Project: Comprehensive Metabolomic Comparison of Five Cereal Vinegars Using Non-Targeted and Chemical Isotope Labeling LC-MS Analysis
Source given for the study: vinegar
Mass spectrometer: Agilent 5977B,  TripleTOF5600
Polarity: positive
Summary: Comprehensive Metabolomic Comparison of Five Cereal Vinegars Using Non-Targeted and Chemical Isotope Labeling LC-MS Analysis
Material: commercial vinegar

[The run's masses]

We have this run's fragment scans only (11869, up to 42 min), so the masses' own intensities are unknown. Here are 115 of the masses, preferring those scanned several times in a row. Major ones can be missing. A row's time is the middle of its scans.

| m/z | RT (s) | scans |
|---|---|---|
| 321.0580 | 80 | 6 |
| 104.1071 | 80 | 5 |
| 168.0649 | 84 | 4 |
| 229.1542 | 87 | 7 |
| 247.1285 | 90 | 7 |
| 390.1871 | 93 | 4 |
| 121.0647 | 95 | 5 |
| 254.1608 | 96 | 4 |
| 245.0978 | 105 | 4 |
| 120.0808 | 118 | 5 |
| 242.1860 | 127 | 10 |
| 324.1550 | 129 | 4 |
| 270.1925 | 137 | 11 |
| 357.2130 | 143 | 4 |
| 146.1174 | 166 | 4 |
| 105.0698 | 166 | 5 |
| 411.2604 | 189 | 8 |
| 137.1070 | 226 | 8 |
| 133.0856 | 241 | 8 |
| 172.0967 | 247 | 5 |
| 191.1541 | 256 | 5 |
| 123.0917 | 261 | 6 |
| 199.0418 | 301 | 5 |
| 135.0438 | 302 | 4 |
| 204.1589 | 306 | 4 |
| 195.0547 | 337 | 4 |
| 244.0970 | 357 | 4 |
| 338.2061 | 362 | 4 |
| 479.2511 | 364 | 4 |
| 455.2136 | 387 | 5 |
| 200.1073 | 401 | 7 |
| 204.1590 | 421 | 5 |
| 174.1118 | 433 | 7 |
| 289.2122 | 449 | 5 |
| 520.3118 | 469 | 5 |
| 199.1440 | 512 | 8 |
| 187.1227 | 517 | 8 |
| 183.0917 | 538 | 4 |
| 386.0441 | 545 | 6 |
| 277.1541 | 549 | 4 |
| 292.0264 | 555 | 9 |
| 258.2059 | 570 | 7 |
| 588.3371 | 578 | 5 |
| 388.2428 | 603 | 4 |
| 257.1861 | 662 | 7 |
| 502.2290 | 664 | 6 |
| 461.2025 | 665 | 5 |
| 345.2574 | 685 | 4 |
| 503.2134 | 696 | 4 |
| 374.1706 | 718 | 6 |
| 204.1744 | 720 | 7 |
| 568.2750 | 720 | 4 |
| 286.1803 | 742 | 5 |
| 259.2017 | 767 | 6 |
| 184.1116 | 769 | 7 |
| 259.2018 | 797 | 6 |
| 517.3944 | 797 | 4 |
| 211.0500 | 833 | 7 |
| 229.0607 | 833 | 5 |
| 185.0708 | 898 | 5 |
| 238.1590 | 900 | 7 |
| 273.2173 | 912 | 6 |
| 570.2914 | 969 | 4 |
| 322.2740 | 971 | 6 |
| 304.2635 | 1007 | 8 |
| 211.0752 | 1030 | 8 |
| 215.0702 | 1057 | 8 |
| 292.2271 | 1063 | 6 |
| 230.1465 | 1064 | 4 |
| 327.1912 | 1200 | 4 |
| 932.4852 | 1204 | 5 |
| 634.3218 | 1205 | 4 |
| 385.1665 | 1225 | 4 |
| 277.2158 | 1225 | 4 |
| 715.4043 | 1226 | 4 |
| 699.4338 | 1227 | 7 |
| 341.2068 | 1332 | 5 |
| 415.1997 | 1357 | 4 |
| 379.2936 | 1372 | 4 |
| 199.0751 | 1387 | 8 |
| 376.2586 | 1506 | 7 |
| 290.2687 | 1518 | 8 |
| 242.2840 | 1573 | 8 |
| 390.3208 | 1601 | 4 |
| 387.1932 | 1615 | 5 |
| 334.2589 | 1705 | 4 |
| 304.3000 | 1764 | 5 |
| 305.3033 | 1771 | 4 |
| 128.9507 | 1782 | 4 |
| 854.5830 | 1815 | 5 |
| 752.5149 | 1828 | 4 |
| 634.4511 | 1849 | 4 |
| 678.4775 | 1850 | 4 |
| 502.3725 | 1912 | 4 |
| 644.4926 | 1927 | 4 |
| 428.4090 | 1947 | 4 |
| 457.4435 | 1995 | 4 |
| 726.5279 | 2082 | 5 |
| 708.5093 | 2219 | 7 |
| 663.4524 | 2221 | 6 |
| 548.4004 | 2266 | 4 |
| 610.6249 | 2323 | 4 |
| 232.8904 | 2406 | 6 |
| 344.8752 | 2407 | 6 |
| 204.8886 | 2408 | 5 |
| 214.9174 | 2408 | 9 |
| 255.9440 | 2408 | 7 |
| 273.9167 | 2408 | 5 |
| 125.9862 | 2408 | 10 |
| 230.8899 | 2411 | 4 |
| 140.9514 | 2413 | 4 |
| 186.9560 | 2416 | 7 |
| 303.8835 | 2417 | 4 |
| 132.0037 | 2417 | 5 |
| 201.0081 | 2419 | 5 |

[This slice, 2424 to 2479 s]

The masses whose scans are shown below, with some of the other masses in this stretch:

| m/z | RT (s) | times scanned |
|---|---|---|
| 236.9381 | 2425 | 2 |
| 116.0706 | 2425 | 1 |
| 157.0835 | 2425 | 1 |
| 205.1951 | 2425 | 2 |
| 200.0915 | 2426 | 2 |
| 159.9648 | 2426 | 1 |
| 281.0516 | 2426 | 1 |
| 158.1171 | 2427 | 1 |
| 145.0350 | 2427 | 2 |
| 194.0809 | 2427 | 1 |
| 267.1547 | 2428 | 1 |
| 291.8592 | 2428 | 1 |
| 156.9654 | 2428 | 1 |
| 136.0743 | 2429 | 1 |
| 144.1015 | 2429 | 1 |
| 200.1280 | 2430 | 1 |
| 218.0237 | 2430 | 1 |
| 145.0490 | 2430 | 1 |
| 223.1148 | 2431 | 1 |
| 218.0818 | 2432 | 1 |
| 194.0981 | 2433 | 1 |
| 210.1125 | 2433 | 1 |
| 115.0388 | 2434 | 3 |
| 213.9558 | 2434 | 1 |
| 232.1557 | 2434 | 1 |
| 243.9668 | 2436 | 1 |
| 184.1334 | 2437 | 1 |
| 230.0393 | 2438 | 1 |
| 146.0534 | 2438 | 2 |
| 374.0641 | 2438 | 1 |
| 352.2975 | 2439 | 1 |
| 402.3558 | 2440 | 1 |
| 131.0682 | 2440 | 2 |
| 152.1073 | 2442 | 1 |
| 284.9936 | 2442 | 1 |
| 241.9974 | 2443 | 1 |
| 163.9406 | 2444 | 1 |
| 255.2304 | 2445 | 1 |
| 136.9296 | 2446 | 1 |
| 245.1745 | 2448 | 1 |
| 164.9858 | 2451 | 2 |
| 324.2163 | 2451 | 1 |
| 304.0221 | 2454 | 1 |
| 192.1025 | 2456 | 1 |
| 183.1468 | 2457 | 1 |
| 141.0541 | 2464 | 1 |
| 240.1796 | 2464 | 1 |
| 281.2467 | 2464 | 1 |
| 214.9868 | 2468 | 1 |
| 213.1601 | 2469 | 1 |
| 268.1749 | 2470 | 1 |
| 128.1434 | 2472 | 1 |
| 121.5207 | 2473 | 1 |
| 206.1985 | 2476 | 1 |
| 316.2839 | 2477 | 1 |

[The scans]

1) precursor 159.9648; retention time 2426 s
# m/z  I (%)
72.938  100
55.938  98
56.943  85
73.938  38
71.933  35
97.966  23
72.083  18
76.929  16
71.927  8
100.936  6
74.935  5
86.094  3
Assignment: Likely inorganic or metal-containing ion. (p = 0.80)

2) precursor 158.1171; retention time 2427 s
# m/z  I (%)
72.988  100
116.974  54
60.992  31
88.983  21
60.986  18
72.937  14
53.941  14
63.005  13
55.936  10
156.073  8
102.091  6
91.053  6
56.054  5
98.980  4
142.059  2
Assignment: Best ion formula, uncertain: C8H16NO2+. Some main peaks are unassigned, so the spectrum may be mixed.

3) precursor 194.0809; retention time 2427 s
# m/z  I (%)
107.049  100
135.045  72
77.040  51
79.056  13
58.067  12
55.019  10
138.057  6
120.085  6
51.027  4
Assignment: The ion is C10H12NO3+. (p = 1.00).
Assigned peaks: 55.019 C3H3O+ | 77.040 C6H5+ | 107.049 C7H7O+ loss of C3H5NO2 | 135.045 C8H7O2+ loss of C2H5NO

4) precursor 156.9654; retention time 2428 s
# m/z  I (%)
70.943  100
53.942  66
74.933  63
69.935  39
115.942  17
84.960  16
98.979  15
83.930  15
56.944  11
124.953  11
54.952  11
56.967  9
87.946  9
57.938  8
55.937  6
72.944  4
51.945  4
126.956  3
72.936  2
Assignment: Likely inorganic or metal-containing ion. (p = 0.80)

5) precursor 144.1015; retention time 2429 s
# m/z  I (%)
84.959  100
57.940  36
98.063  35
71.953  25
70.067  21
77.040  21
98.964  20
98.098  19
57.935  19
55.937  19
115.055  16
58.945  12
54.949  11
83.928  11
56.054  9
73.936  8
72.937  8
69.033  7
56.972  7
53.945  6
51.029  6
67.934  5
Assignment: The ion is C7H14NO2+. Some main peaks are unassigned, so the spectrum may be mixed.

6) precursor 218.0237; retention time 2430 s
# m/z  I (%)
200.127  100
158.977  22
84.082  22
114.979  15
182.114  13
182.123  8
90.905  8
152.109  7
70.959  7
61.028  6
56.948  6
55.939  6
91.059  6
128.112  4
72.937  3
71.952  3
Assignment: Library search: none. Formula: undetermined. Low-mass fragments fit 61.028 C2H5O2+.

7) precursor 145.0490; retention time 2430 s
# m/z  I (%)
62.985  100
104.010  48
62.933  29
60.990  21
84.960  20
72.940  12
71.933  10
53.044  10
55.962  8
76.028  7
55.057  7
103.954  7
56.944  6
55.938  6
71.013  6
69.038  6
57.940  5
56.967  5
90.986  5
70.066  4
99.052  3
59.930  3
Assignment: The ion is C6H9O4+. Some main peaks are unassigned, so the spectrum may be mixed.

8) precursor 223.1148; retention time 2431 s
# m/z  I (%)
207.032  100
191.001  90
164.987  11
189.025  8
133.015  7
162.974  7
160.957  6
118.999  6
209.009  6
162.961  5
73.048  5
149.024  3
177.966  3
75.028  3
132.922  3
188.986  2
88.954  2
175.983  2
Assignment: Likely siloxane background ion. (p = 0.95)

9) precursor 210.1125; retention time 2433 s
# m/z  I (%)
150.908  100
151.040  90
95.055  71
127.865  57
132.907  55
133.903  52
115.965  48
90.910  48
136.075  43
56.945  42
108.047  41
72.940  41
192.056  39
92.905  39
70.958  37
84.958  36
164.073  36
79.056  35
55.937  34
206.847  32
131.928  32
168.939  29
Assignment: Best ion formula, uncertain: C11H16NO3+. Some main peaks are unassigned, so the spectrum may be mixed.

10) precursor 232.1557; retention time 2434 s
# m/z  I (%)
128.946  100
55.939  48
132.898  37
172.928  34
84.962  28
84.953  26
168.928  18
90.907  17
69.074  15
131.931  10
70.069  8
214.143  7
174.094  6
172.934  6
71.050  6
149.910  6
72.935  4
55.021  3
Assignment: Best ion formula, uncertain: C11H22NO4+. This scan alone may not settle the call. Some main peaks are unassigned, so the spectrum may be mixed.

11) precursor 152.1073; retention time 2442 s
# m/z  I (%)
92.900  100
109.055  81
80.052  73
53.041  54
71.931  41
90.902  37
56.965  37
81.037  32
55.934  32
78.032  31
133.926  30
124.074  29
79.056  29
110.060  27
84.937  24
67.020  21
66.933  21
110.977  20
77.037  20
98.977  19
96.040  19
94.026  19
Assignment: Likely formula C9H13NO ([M+H]+, ion C9H14NO+). Some main peaks are unassigned, so the spectrum may be mixed.

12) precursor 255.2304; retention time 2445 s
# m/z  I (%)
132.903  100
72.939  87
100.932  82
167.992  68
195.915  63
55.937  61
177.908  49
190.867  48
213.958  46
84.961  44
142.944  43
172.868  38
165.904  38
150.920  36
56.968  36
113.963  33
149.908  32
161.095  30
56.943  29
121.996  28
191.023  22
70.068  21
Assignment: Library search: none. Formula: undetermined.

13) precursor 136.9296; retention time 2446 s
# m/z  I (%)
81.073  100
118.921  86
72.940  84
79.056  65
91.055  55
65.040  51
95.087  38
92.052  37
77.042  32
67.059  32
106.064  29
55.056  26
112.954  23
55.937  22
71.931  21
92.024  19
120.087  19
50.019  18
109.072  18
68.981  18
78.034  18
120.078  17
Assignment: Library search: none. Formula: undetermined.

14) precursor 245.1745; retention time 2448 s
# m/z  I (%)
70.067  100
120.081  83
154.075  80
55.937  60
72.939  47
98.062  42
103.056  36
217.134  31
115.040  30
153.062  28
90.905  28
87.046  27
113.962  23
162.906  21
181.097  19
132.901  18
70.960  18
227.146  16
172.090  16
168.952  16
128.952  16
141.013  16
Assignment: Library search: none. Formula: undetermined. Low-mass fragments fit 120.081 C8H10N+. Commonly read as 120.081 (phenylalanine immonium), though other structures fit.

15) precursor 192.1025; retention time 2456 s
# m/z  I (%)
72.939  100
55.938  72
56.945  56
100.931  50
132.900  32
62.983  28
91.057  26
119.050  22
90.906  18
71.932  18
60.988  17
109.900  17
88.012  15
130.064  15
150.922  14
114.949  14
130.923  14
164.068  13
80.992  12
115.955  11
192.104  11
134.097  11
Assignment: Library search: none. Formula: undetermined. Low-mass fragments fit 134.097 C9H12N+.

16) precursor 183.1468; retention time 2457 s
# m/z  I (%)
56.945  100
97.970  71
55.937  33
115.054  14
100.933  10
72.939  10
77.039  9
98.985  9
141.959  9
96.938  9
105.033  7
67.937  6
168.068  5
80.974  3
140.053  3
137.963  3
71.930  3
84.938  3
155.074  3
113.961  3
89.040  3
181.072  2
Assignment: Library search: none. Formula: undetermined.

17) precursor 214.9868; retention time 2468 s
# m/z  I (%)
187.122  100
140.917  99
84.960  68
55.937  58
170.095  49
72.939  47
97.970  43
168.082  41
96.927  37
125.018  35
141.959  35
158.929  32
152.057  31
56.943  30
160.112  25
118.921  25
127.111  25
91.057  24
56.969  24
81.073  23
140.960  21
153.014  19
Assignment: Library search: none. Formula: undetermined.

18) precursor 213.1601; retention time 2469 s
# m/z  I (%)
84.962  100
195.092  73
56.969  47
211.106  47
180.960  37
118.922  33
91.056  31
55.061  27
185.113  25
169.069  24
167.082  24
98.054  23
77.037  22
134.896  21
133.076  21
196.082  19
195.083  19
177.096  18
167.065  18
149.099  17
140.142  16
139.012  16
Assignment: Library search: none. Formula: undetermined. Low-mass fragments fit 140.142 C9H18N+.

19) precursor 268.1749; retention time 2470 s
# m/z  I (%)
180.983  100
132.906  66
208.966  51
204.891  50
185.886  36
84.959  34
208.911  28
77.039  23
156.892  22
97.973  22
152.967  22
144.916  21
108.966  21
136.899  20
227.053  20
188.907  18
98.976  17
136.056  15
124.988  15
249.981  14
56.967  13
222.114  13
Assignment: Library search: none. Formula: undetermined. Low-mass fragments fit 77.039 C6H5+.

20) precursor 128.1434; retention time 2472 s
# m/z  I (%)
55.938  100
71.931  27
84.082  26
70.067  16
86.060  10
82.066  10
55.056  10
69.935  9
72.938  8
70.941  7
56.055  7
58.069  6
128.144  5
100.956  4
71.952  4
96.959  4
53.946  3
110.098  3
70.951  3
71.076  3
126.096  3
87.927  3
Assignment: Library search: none. Formula: undetermined.

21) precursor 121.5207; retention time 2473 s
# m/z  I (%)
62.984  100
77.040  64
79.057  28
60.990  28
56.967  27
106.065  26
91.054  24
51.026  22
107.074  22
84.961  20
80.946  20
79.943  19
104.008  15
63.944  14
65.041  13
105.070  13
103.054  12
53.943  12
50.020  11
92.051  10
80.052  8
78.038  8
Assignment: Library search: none. Formula: undetermined.

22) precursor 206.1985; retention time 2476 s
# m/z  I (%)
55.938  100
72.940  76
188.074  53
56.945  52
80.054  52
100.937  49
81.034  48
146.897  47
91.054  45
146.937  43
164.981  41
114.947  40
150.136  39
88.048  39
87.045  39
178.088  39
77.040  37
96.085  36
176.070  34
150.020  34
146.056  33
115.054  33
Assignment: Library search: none. Formula: undetermined. Mass differences fit C4H8 to 150.136.

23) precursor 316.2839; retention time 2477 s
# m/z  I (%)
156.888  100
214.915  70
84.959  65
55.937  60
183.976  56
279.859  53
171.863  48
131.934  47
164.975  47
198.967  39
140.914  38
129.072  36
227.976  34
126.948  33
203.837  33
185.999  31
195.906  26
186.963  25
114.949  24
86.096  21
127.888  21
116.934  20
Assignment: Best ion formula, uncertain: C18H38NO3+. Some main peaks are unassigned, so the spectrum may be mixed.

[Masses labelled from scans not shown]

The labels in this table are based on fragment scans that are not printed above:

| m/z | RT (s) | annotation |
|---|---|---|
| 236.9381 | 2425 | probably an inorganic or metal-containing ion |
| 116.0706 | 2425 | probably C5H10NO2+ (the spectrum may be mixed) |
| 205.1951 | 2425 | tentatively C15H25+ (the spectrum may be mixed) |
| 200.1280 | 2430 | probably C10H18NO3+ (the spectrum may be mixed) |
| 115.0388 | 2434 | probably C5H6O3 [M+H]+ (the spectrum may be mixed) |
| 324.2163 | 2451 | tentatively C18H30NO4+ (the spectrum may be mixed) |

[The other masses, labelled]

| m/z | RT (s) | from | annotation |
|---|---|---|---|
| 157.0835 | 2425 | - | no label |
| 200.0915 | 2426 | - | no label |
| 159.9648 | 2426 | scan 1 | probably an inorganic or metal-containing ion |
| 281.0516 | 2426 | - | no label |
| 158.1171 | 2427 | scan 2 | tentatively C8H16NO2+ (the spectrum may be mixed) |
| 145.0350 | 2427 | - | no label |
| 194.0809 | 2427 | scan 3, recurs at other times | C10H12NO3+ (perhaps background, or a peak's tail) |
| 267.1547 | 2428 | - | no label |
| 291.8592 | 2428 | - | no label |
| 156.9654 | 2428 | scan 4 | probably an inorganic or metal-containing ion |
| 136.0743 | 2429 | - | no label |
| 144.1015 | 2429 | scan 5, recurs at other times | probably C7H14NO2+ (the spectrum may be mixed) (perhaps background, or a peak's tail) |
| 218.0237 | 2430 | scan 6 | no label |
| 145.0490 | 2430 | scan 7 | probably C6H9O4+ (the spectrum may be mixed) |
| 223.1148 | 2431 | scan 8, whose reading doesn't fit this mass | no label |
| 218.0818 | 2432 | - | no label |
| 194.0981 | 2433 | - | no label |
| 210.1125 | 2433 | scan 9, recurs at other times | tentatively C11H16NO3+ (the spectrum may be mixed) (perhaps background, or a peak's tail) |
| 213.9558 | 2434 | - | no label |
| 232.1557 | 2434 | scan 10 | tentatively C11H22NO4+ (the spectrum may be mixed) |
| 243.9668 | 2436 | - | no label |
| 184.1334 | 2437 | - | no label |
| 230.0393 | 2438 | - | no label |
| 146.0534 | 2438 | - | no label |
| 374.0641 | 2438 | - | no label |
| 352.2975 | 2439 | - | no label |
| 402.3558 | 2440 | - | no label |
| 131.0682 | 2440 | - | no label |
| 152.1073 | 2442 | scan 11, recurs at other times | probably C9H13NO [M+H]+ (the spectrum may be mixed) (perhaps background, or a peak's tail) |
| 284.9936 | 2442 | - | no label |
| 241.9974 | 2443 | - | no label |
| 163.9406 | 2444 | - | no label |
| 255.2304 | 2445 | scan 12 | no label |
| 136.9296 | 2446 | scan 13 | no label |
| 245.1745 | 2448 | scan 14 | no label |
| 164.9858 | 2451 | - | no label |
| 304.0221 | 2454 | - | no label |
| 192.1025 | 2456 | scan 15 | no label |
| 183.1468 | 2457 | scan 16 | no label |
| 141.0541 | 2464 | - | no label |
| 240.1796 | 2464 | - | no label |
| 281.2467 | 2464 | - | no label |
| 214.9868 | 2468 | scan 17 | no label |
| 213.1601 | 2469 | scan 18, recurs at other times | no label (perhaps background, or a peak's tail) |
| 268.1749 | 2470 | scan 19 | no label |
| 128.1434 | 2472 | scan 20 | no label |
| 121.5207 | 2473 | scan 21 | no label |
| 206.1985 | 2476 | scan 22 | no label |
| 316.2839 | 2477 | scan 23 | tentatively C18H38NO3+ (the spectrum may be mixed) |